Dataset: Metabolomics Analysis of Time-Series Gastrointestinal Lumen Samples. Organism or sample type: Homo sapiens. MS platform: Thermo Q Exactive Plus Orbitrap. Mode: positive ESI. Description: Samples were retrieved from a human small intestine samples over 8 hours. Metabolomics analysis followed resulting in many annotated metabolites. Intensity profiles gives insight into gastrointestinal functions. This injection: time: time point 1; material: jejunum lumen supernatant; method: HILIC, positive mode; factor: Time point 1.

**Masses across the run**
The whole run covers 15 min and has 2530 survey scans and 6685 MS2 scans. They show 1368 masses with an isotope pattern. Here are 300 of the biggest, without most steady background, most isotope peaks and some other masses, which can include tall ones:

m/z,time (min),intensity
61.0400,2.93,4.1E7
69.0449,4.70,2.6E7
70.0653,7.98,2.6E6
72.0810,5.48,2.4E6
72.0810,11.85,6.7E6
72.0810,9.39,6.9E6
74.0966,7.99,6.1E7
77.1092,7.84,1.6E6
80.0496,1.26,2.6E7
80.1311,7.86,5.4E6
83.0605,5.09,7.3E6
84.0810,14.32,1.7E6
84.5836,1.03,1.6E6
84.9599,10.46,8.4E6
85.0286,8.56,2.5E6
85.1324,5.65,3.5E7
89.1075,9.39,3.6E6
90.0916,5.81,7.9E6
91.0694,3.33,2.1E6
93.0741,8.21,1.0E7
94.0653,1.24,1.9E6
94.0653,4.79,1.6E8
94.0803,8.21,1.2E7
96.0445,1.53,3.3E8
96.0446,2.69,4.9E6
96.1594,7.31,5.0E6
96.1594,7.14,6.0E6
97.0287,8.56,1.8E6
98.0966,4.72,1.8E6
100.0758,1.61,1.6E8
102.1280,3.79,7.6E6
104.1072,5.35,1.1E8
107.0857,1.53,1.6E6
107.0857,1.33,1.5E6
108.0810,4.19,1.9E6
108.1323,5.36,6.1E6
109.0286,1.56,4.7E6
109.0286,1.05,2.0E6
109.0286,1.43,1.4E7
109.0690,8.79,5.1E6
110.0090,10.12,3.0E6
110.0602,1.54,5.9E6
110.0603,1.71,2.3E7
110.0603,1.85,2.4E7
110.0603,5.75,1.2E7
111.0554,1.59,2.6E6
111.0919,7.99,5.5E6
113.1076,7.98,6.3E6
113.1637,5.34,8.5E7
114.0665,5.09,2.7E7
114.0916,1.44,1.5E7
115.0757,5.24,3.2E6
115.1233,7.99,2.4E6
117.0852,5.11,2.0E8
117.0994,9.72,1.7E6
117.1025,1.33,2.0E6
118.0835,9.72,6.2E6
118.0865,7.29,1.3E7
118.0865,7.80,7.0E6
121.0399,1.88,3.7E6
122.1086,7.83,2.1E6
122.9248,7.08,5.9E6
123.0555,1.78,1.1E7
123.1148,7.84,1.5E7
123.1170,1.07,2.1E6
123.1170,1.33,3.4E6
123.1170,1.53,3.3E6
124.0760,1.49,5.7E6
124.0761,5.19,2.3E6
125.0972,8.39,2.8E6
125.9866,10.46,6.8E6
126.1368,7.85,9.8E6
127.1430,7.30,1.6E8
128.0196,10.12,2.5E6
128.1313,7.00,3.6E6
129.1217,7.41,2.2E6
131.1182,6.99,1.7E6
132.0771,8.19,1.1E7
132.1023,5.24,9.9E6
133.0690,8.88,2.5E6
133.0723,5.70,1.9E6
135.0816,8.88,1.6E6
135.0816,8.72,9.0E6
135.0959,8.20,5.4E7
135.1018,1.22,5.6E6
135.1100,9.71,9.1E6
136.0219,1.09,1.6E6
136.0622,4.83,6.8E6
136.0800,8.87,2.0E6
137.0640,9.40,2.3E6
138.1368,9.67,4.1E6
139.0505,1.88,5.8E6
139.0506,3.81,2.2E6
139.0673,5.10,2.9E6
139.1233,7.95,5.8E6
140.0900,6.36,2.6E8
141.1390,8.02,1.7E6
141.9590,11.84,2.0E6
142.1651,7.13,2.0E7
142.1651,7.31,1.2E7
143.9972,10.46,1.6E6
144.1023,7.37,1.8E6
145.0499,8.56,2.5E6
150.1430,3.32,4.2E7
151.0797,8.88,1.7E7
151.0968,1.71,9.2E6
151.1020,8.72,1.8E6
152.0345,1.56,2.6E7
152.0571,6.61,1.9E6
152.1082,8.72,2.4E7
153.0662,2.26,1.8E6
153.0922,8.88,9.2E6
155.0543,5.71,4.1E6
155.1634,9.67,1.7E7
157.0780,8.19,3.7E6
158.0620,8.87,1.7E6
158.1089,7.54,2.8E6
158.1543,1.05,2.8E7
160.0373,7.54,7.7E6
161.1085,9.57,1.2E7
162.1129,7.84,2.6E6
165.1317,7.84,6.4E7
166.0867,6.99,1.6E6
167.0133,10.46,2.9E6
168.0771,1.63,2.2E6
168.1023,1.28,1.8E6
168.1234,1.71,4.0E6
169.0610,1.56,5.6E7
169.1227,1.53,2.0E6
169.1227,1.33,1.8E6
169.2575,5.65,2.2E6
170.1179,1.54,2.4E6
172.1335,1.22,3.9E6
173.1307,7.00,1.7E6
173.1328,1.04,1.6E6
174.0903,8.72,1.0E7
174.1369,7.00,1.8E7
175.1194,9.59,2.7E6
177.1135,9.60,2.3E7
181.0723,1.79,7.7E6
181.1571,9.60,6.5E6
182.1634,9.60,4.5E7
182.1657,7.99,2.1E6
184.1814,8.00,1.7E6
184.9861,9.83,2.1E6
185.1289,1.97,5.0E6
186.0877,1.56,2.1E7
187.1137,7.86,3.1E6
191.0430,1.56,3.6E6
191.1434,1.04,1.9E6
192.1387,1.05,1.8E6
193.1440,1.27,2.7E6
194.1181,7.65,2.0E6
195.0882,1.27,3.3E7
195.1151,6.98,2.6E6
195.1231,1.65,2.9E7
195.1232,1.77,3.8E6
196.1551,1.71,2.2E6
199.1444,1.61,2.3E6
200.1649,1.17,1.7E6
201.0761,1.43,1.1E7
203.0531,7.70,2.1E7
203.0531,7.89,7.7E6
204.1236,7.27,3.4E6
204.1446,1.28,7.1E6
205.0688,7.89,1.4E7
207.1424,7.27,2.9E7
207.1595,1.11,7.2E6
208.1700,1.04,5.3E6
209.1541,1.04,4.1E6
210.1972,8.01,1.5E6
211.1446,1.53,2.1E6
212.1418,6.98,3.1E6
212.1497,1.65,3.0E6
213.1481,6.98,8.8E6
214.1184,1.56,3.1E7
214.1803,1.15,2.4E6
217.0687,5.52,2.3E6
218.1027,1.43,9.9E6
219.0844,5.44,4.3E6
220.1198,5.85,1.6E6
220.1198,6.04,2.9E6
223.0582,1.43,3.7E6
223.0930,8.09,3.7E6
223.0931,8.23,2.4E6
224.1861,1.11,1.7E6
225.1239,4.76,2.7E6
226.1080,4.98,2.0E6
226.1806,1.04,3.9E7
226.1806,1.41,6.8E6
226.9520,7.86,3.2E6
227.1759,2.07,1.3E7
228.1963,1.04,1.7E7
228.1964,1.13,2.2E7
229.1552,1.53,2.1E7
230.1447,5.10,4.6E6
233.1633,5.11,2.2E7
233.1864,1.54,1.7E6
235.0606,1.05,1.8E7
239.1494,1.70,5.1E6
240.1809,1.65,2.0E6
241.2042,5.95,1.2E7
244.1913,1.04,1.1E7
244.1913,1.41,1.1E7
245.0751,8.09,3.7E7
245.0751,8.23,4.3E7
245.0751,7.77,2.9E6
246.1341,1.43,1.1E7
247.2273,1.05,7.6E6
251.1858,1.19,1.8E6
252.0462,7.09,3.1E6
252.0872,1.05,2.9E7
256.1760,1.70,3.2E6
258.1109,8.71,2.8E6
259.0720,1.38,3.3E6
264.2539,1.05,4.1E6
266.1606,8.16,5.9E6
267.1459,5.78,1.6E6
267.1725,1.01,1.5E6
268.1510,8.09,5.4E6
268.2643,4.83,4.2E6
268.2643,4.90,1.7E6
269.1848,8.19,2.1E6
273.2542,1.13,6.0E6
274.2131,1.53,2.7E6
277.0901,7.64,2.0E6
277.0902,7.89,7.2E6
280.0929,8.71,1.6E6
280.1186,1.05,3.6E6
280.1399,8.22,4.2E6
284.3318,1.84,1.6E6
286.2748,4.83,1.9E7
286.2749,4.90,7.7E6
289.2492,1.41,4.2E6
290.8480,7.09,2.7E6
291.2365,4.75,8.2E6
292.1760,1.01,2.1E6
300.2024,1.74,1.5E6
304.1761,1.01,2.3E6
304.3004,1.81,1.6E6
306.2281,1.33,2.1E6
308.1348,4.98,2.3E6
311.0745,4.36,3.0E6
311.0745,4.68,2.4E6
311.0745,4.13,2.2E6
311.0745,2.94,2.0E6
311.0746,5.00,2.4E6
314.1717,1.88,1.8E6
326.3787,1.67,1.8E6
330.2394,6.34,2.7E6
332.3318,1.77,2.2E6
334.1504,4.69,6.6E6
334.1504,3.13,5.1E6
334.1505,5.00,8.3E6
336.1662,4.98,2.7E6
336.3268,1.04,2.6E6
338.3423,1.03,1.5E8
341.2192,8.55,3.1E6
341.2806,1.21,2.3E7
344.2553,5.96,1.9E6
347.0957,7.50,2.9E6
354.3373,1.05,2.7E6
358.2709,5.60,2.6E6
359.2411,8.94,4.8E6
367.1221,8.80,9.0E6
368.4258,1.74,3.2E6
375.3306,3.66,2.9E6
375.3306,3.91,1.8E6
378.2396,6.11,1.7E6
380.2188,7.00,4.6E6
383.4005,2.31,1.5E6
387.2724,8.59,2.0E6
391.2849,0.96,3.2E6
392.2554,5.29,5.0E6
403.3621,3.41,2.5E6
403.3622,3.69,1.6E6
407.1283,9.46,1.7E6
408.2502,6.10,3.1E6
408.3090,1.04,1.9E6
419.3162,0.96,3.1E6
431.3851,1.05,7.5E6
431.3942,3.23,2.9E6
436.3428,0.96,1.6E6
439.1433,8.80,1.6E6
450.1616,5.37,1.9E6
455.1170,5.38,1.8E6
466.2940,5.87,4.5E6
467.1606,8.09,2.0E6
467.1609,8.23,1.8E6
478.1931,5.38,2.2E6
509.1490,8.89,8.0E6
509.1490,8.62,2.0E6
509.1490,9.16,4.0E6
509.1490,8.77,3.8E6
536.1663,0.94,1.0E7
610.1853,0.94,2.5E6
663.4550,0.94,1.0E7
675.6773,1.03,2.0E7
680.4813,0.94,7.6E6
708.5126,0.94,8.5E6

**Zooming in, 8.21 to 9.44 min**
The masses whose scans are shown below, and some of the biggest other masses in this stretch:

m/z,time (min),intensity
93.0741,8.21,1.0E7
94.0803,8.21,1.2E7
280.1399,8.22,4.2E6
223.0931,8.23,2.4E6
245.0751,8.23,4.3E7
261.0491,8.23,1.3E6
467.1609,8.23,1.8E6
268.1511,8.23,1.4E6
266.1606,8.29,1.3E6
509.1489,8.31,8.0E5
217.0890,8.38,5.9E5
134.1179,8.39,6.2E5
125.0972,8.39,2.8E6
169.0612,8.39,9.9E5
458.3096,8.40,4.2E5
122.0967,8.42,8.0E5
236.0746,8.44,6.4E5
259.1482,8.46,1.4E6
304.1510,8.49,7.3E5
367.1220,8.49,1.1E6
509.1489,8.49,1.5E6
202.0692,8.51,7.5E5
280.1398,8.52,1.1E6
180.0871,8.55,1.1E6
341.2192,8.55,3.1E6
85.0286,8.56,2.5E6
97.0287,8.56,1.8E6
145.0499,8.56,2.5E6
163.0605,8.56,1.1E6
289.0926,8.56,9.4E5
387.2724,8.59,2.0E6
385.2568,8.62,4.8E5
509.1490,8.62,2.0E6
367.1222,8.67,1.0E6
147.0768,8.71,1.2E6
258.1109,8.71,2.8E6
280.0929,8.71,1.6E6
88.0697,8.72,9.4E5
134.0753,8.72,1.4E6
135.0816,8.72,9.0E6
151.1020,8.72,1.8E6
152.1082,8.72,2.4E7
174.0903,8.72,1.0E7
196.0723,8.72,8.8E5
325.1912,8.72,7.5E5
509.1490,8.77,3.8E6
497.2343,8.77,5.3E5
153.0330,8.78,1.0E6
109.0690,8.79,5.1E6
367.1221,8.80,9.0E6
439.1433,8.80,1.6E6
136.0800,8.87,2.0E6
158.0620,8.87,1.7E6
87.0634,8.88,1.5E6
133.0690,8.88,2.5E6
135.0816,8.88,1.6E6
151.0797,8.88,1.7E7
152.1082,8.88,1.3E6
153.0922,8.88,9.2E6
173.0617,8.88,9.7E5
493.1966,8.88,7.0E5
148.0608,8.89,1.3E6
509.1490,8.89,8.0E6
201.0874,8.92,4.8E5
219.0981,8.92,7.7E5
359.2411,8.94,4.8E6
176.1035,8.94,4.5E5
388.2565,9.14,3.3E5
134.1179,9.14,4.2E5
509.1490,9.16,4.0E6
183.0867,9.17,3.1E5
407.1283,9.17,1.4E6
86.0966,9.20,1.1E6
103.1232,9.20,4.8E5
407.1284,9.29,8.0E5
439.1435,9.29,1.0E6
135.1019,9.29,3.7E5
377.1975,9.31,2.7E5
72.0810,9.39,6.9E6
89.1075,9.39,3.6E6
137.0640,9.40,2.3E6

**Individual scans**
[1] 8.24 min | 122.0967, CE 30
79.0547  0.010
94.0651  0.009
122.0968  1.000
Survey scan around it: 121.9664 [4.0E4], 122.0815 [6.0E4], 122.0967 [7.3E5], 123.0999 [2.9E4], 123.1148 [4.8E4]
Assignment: Ion C8H12N+, likely [M+H]+ of C8H11N; structure open. A better scan would help confirm this.
Possible structures for C8H11N [M+H]+ (probability):
0.26 N-ethylaniline, CCNc1ccccc1
0.05 2-Ethylaniline, CCc1ccccc1N
0.69 not listed
Peaks:
122.0968: precursor
94.0651: C6H8N+ (C2H4 lost)
79.0547: C6H7+ (C2H5N lost)

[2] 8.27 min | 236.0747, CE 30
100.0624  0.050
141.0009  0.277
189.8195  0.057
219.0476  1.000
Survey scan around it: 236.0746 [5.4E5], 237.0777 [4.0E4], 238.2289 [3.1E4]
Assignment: Best ion formula, uncertain: C12H14NO2S+.
Peaks:
219.0476: C12H11O2S+ (NH3 lost)
141.0009: C6H5O2S+ (C6H9N lost)

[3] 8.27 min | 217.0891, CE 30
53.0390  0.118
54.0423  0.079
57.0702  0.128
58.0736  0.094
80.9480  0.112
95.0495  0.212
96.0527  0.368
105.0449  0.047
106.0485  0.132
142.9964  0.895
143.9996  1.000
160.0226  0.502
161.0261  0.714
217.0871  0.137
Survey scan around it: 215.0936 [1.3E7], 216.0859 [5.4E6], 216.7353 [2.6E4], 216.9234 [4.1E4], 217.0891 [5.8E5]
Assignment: Likely magnesium adduct ion: MgC4H16N3O4Na+.

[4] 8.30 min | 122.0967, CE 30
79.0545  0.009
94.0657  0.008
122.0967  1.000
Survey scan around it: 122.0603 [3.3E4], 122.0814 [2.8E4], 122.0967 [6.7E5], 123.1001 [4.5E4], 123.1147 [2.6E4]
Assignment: The ion is C8H12N+. A better scan would help confirm this.
Possible structures for C8H11N [M+H]+ (probability):
0.06 N-ethylaniline, CCNc1ccccc1
0.04 2-Ethylaniline, CCc1ccccc1N
0.03 C=C1C=CN2CCCC12 (in silico)
0.87 not listed
Peaks:
122.0967: precursor
94.0657: C6H8N+ (C2H4 lost)
79.0545: C6H7+ (C2H5N lost)

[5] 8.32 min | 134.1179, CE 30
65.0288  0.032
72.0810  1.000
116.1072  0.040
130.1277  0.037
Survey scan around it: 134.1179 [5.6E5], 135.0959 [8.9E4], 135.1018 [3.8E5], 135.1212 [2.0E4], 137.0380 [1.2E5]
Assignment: Ion C6H16NO2+, likely [M+H]+ of C6H15NO2; structure open.
Peaks:
116.1072: C6H14NO+ (H2O lost)
72.0810: C4H10N+ (C2H6O2 lost)

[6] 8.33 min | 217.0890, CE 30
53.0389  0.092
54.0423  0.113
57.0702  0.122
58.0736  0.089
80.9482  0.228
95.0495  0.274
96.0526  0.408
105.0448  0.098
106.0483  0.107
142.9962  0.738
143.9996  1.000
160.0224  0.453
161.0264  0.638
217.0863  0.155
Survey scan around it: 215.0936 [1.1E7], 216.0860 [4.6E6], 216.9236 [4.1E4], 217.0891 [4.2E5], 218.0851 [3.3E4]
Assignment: Precursor loses C4H8 to 161.0264. Low-mass fragments fit 95.0495 C6H7O+, 57.0702 C4H9+, 53.0389 C4H5+.

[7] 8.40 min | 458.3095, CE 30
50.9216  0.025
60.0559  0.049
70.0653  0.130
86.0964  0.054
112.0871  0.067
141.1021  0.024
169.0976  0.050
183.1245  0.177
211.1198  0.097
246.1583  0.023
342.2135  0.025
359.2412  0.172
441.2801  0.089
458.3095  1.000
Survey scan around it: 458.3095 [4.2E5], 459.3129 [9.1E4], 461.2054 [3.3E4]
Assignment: Ion C20H40N7O5+, likely [M+H]+ of C20H39N7O5; structure open.
Peaks:
458.3095: precursor
359.2412: C15H31N6O4+ (C5H9NO lost)
342.2135: C15H28N5O4+
211.1198: C9H15N4O2+
183.1245: C8H15N4O+
169.0976: C8H13N2O2+
141.1021: C7H13N2O+
112.0871: C5H10N3+
86.0964: C5H12N+
70.0653: C4H8N+

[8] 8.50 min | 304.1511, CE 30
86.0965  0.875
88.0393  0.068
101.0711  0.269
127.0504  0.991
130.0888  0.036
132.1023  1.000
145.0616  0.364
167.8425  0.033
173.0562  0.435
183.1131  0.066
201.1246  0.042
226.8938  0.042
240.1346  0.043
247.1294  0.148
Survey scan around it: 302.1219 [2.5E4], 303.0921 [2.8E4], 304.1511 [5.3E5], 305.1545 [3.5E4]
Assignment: Ion C12H22N3O6+, likely [M+H]+ of C12H21N3O6; structure open.
Possible structures for C12H21N3O6 [M+H]+ (probability):
0.11 Gly-Asp-Leu, CC(C)CC(NC(=O)C(CC(=O)O)NC(=O)CN)C(=O)O
0.11 Gly-Asp-Ile, CCC(C)C(NC(=O)C(CC(=O)O)NC(=O)CN)C(=O)O
0.78 not listed
Peaks:
247.1294: C10H19N2O5+ (C2H3NO lost)
240.1346: C11H18N3O3+ (CH2O2 + H2O lost)
201.1246: C9H17N2O3+
183.1131: C9H15N2O2+
173.0562: C6H9N2O4+
145.0616: C5H9N2O3+
132.1023: C6H14NO2+
127.0504: C5H7N2O2+
101.0711: C4H9N2O+
88.0393: C3H6NO2+
86.0965: C5H12N+

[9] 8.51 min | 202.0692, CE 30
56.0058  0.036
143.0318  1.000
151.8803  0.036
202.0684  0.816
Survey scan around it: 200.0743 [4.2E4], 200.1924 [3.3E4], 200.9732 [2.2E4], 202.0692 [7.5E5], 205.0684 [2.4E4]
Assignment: [M+Na]+ of C6H13NO5; a weak lead is Glucosamine, NC1C(O)OC(CO)C(O)C1O or something close to it.
Possible structures for C6H13NO5 [M+Na]+ (probability):
0.41 Glucosamine, NC1C(O)OC(CO)C(O)C1O
0.07 2-amino-3,4,5,6-tetrahydroxyhexanal, NC(C=O)C(O)C(O)C(O)CO
0.04 6-iminohexane-1,2,3,4,5-pentol, N=CC(O)C(O)C(O)C(O)CO
0.48 not listed
Peaks:
202.0684: precursor
143.0318: C4H8NaO4+ (C2H5NO lost)

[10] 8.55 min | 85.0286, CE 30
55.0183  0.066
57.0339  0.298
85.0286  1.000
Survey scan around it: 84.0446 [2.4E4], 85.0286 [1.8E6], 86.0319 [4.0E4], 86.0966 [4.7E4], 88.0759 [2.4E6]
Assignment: Ion C4H5O2+, likely [M+H]+ of C4H4O2; structure open.
Possible structures for C4H6O3 [M+H-H2O]+ (probability):
0.11 T-HCA, O=C(O)C=CCO
0.89 not listed
Peaks:
85.0286: precursor
57.0339: C3H5O+ (CO lost)
55.0183: C3H3O+ (CH2O lost)

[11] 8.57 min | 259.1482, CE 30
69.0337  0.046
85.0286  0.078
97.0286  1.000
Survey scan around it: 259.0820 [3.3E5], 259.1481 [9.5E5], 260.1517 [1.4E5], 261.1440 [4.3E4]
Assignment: Low-mass fragments fit 97.0286 C5H5O2+, 85.0286 C4H5O2+.

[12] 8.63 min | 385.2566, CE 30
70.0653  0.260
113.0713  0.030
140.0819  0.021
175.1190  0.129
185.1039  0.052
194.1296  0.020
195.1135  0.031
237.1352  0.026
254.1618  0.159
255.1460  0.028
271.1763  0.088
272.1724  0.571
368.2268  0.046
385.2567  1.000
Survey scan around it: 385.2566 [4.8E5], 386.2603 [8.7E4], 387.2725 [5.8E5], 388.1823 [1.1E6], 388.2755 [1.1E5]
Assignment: Ion C17H33N6O4+, likely [M+H]+ of C17H32N6O4; structure open.
Peaks:
385.2567: precursor
272.1724: C11H22N5O3+
271.1763: C12H23N4O3+
255.1460: C11H19N4O3+
254.1618: C11H20N5O2+
237.1352: C11H17N4O2+
195.1135: C10H15N2O2+
185.1039: C7H13N4O2+
175.1190: C6H15N4O2+
113.0713: C5H9N2O+
70.0653: C4H8N+

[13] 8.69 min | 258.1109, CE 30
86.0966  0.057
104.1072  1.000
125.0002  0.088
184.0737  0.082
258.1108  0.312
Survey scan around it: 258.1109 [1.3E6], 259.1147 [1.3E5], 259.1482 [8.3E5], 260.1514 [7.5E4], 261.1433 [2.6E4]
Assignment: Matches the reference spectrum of Glycero-3-phosphocholine. Formula C8H21NO6P, ion [M]+, structure C[N+](C)(C)CCOP(=O)(O)OCC(O)CO. Belongs to Lipids and lipid-like molecules > Glycerophospholipids.
Peaks:
258.1108: precursor
184.0737: C5H15NO4P+ (C3H6O2 lost)
125.0002: C2H6O4P+
104.1072: C5H14NO+
86.0966: C5H12N+

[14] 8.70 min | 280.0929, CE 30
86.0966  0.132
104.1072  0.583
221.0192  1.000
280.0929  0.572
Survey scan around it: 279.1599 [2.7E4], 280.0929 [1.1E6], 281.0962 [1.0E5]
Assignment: Glycero-3-phosphocholine, C[N+](C)(C)CCOP(=O)([O-])OCC(O)CO; C8H20NO6P, [M+Na]+. No standard was run. Class: Glycerophospholipids.
Possible structures for C8H20NO6P [M+Na]+ (probability):
0.98 Glycero-3-phosphocholine, C[N+](C)(C)CCOP(=O)([O-])OCC(O)CO
0.02 not listed
Peaks:
280.0929: precursor
221.0192: C5H11NaO6P+ from *CCOP(=O)([O-])OCC(O)CO
104.1072: C5H14NO+ choline
86.0966: C5H12N+

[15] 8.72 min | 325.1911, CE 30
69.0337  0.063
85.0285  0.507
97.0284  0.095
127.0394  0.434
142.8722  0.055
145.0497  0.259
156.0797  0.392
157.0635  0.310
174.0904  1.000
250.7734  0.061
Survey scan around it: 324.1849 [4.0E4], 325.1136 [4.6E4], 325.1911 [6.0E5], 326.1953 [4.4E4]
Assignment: Tentative formulas, best first: C12H29N4O4S+, score 0.08. Low-mass fragments fit 97.0284 C5H5O2+, 85.0285 C4H5O2+, 69.0337 C4H5O+.

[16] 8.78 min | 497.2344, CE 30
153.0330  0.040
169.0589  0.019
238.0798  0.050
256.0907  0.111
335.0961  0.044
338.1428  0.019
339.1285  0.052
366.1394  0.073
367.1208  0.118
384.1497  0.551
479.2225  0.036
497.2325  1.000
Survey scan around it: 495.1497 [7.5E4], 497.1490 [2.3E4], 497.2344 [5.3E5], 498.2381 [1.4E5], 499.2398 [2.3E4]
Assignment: Ion C19H34N6NaO8+, likely [M+Na]+ of C19H34N6O8; structure open.
Peaks:
497.2325: precursor
479.2225: C19H32N6NaO7+ (H2O lost)
384.1497: C13H23N5NaO7+
366.1394: C13H21N5NaO6+
339.1285: C12H20N4NaO6+
256.0907: C8H15N3NaO5+
238.0798: C8H13N3NaO4+

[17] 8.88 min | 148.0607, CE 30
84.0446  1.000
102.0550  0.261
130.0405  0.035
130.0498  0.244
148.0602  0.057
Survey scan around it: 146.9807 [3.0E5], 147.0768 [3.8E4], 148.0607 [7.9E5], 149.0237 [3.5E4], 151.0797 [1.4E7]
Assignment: glutamic acid, NC(CCC(=O)O)C(=O)O; C5H9NO4, [M+H]+. No standard was run. Class: Carboxylic acids and derivatives.
Possible structures for C5H9NO4 [M+H]+ (probability):
0.93 glutamic acid, NC(CCC(=O)O)C(=O)O
0.07 not listed
Peaks:
148.0602: precursor
130.0498: C5H8NO3+ (H2O lost)
102.0550: C4H8NO2+ (CH2O2 lost)
84.0446: C4H6NO+ (CH2O2 + H2O lost)

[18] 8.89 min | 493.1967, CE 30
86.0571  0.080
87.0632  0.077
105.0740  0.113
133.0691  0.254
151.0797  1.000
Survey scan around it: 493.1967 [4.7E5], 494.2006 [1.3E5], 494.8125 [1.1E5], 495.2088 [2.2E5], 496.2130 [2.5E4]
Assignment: Tentative formulas, best first: C28H30FN2O3S+, score 0.60. If right, neutral C28H29FN2O3S, [M+H]+. Assuming C28H30FN2O3S+: fragments: 151.0797 C6H15O2S+, 133.0691 C6H13OS+, 105.0740 C5H13S+.

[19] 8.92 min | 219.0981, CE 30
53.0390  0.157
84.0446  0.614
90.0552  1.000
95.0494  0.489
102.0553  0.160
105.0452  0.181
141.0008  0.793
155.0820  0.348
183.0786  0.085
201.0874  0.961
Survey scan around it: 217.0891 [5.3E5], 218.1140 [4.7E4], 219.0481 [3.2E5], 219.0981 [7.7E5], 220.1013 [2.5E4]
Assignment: Likely r-glutamyl alanine, CC(NC(=O)C(N)CCC(=O)O)C(=O)O or a close isomer (C8H14N2O5, [M+H]+). Class: Carboxylic acids and derivatives.
Peaks:
201.0874: C8H13N2O4+ (H2O lost)
155.0820: C7H11N2O2+ (CH2O2 + H2O lost)
105.0452: C6H5N2+
102.0553: C4H8NO2+
95.0494: C6H7O+
90.0552: C3H8NO2+
84.0446: C4H6NO+
53.0390: C4H5+

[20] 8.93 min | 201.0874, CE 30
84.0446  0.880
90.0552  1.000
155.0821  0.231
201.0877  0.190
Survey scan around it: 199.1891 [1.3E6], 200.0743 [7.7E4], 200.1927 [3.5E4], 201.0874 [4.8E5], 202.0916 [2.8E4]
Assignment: Comes out with scan 19, and together they fit one molecule, C8H14N2O5, as [M+H]+ there and [M+H-H2O]+ here. So this ion is probably C8H13N2O4+.
Peaks:
201.0877: precursor
155.0821: C7H11N2O2+ (CH2O2 lost)
90.0552: C3H8NO2+
84.0446: C4H6NO+

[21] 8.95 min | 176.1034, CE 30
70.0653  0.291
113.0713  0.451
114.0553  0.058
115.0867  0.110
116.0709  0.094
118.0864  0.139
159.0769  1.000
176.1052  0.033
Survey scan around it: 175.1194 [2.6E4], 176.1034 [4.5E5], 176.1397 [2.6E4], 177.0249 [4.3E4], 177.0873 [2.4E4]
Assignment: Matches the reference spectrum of Citrulline. Formula C6H13N3O3, ion [M+H]+, structure NC(=O)NCCCC(N)C(=O)O. Compound class: Organic acids and derivatives > Carboxylic acids and derivatives.
Peaks:
176.1052: precursor
159.0769: C6H11N2O3+ (NH3 lost)
118.0864: C5H12NO2+ from *CCCC(N)C(=O)O
116.0709: C5H10NO2+ from *CCCC(N)C(=O)O
115.0867: C5H11N2O+ (CH3NO2 lost)
114.0553: C5H8NO2+ (CH6N2O lost)
113.0713: C5H9N2O+ (CH5NO2 lost)
70.0653: C4H8N+

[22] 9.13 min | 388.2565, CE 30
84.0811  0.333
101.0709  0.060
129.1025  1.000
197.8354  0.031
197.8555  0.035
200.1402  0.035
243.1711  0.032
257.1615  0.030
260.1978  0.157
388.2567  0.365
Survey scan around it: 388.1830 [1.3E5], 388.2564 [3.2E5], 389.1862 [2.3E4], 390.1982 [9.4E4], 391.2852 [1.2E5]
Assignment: Ion C17H34N5O5+, likely [M+H]+ of C17H33N5O5; structure open.
Peaks:
388.2567: precursor
260.1978: C12H26N3O3+
129.1025: C6H13N2O+
101.0709: C4H9N2O+
84.0811: C5H10N+

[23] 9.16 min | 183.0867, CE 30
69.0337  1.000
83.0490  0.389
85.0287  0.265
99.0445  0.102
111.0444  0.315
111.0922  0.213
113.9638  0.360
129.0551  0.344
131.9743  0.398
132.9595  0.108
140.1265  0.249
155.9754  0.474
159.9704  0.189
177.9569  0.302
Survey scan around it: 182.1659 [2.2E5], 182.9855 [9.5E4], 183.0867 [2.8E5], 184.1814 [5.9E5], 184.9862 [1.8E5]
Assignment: [M+H]+ of C6H14O6; a weak lead is Mannitol, OCC(O)C(O)C(O)C(O)CO or something close to it.
Peaks:
129.0551: C6H9O3+ (3 H2O lost)
111.0444: C6H7O2+
99.0445: C5H7O2+
85.0287: C4H5O2+
83.0490: C5H7O+
69.0337: C4H5O+

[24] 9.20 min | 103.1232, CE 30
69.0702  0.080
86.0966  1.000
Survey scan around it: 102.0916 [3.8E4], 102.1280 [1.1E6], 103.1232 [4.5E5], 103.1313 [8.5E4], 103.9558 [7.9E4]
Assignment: Cadaverine, NCCCCCN; C5H14N2, [M+H]+. No standard was run. Class: Organonitrogen compounds.
Possible structures for C5H14N2 [M+H]+ (probability):
0.91 Cadaverine, NCCCCCN
0.09 not listed
Peaks:
86.0966: C5H12N+ (NH3 lost)

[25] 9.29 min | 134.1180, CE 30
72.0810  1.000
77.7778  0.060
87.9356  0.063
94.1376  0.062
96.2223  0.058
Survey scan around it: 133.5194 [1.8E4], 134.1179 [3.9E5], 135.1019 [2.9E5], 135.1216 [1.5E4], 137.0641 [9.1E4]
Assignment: Ion C6H16NO2+, likely [M+H]+ of C6H15NO2; structure open. A better scan would help confirm this.
Possible structures for C6H15NO2 [M+H]+ (probability):
0.11 2-(2-(Dimethylamino)ethoxy)ethanol, CN(C)CCOCCO
0.03 2-(3-amino-2-methylpropoxy)ethanol, CC(CN)COCCO
0.86 not listed
Peaks:
72.0810: C4H10N+ (C2H6O2 lost)

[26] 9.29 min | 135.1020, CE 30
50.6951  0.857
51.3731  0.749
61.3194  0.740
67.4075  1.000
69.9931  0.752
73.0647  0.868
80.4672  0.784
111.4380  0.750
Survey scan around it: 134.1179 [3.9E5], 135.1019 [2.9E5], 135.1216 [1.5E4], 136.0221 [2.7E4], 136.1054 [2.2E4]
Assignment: The ion is C6H15O3+. A better scan would help confirm this. Much of the strong signal is not assigned to this ion.

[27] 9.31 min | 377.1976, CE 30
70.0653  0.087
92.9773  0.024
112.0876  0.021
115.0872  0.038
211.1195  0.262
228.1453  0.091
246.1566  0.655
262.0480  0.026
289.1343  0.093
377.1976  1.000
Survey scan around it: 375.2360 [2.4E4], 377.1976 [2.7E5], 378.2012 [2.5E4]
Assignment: Best ion formula, uncertain: C14H29N6O4S+.
Possible structures for C14H28N6O4S [M+H]+ (probability):
0.09 CNCC(=O)NC(CCCN=C(N)N)C(=O)NC(CCSC)C(=O)O (in silico)
0.04 Ala-Arg-Met, CSCCC(NC(=O)C(CCCN=C(N)N)NC(=O)C(C)N)C(=O)O
0.04 Met-Arg-Ala, CSCCC(N)C(=O)NC(CCCN=C(N)N)C(=O)NC(C)C(=O)O
0.83 not listed
Peaks:
377.1976: precursor
289.1343: C11H21N4O3S+ (C3H8N2O lost)
246.1566: C9H20N5O3+
228.1453: C9H18N5O2+
211.1195: C9H15N4O2+
115.0872: C5H11N2O+
70.0653: C4H8N+

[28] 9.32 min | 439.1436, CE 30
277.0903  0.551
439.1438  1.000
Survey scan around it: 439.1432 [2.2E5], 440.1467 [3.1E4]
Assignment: Best ion formula, uncertain: C15H28NaO13+. A better scan would help confirm this.
Possible structures for C15H28O13 [M+Na]+ (probability):
0.21 OCC(O)COC1OC(CO)C(OC2OC(CO)C(O)C(O)C2O)C(O)C1O
0.07 OCC(O)COC1OC(C(O)CO)C(O)C1OC1OC(CO)C(O)C(O)C1O
0.04 OCC(O)COC1OC(COC2OC(CO)C(O)C(O)C2O)C(O)C(O)C1O
0.04 OCC(O)COC1OC(CO)C(O)C(O)C1OC1OC(CO)C(O)C(O)C1O
0.64 not listed
Peaks:
439.1438: precursor
277.0903: C9H18NaO8+

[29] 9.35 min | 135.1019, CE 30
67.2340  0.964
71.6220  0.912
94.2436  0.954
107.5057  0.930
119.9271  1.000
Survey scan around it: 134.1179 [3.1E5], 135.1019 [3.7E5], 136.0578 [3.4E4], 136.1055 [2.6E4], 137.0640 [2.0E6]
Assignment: The ion is C6H15O3+. A better scan would help confirm this. Much of the strong signal is not assigned to this ion.

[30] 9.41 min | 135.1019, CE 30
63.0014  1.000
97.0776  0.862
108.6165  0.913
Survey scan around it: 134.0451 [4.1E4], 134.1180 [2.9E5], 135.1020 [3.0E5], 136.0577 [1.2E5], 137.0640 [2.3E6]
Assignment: The ion is C6H15O3+. A better scan would help confirm this. Much of the strong signal is not assigned to this ion.

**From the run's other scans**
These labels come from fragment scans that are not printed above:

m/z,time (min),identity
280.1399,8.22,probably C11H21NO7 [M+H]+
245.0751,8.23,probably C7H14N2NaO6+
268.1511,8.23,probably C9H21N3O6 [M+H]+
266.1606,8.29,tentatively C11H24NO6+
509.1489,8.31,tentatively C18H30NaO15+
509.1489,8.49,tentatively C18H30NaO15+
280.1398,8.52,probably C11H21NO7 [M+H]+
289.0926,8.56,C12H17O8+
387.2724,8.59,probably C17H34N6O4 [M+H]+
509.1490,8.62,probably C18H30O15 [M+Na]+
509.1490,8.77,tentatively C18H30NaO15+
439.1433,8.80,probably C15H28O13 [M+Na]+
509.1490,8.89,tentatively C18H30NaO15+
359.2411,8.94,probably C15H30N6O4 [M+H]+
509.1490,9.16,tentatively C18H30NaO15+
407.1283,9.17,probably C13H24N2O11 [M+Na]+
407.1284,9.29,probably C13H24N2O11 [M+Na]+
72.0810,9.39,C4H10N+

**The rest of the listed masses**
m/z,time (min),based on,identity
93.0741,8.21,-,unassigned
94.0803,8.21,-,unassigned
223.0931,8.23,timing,probably [M+H]+ of the molecule that gives 245.0751 (C7H14N2O6)
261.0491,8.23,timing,probably [M+K]+ of the molecule that gives 245.0751 (C7H14N2O6)
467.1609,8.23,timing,probably [2M+Na]+ of the molecule that gives 245.0751 (C7H14N2O6)
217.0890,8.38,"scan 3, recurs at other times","probably a magnesium adduct ion (perhaps background, or a peak's tail)"
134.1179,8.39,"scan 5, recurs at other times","probably C6H15NO2 [M+H]+ (perhaps background, or a peak's tail)"
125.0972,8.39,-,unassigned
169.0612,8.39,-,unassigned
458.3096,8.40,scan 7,probably C20H39N7O5 [M+H]+
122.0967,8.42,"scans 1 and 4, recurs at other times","probably C8H11N [M+H]+ (perhaps background, or a peak's tail)"
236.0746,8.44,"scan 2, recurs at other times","tentatively C12H14NO2S+ (perhaps background, or a peak's tail)"
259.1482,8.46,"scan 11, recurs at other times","unassigned (perhaps background, or a peak's tail)"
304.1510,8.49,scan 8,probably C12H21N3O6 [M+H]+
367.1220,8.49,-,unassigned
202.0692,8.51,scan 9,"tentatively Glucosamine or an isomer, C6H13NO5 [M+Na]+"
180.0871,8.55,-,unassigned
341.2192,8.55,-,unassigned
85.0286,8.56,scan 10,probably C4H4O2 [M+H]+
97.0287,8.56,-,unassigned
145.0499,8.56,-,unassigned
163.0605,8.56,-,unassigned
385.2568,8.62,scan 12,probably C17H32N6O4 [M+H]+
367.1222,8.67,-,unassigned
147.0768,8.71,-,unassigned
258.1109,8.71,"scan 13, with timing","putatively Glycero-3-phosphocholine, C8H21NO6P [M]+, though it may just be [M+H]+ of the molecule that gives 280.0929 (Glycero-3-phosphocholine)"
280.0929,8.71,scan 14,"Glycero-3-phosphocholine, C8H20NO6P [M+Na]+"
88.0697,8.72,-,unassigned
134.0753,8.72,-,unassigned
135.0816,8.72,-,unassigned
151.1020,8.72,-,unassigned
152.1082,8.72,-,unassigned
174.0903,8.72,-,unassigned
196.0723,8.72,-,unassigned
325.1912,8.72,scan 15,unassigned
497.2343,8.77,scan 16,probably C19H34N6O8 [M+Na]+
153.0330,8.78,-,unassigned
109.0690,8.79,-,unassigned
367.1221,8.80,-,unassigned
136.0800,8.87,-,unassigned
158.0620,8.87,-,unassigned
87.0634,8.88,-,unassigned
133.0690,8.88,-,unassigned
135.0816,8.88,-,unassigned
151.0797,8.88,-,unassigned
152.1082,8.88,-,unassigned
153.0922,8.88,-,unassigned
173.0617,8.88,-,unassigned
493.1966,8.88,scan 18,unassigned
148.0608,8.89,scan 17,"glutamic acid, C5H9NO4 [M+H]+"
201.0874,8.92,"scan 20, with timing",probably [M+H-H2O]+ of the molecule that gives 219.0981 (likely r-glutamyl alanine or an isomer)
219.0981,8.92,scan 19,"likely r-glutamyl alanine or an isomer, C8H14N2O5 [M+H]+"
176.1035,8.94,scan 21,"putatively Citrulline, C6H13N3O3 [M+H]+"
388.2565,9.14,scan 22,probably C17H33N5O5 [M+H]+
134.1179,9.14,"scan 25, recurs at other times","probably C6H15NO2 [M+H]+ (perhaps background, or a peak's tail)"
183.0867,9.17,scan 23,"tentatively Mannitol or an isomer, C6H14O6 [M+H]+"
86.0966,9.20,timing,probably [M+H-NH3]+ of the molecule that gives 103.1232 (Cadaverine)
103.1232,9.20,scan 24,"Cadaverine, C5H14N2 [M+H]+"
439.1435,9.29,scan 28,tentatively C15H28NaO13+
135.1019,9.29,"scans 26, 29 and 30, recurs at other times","probably C6H15O3+ (the spectrum may be mixed) (perhaps background, or a peak's tail)"
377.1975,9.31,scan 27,tentatively C14H29N6O4S+
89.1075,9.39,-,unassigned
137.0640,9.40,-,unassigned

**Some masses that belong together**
- At 8.23 min, 4 masses probably come from one molecule, C7H14N2O6: 245.0751 [M+Na]+, 223.0931 [M+H]+, 261.0491 [M+K]+ and 467.1609 [2M+Na]+.
- At 8.92 min, 2 masses probably come from one molecule, likely r-glutamyl alanine or an isomer (C8H14N2O5): 219.0981 [M+H]+ and 201.0874 [M+H-H2O]+.
- At 9.20 min, 2 masses probably come from one molecule, Cadaverine (C5H14N2): 103.1232 [M+H]+ and 86.0966 [M+H-NH3]+.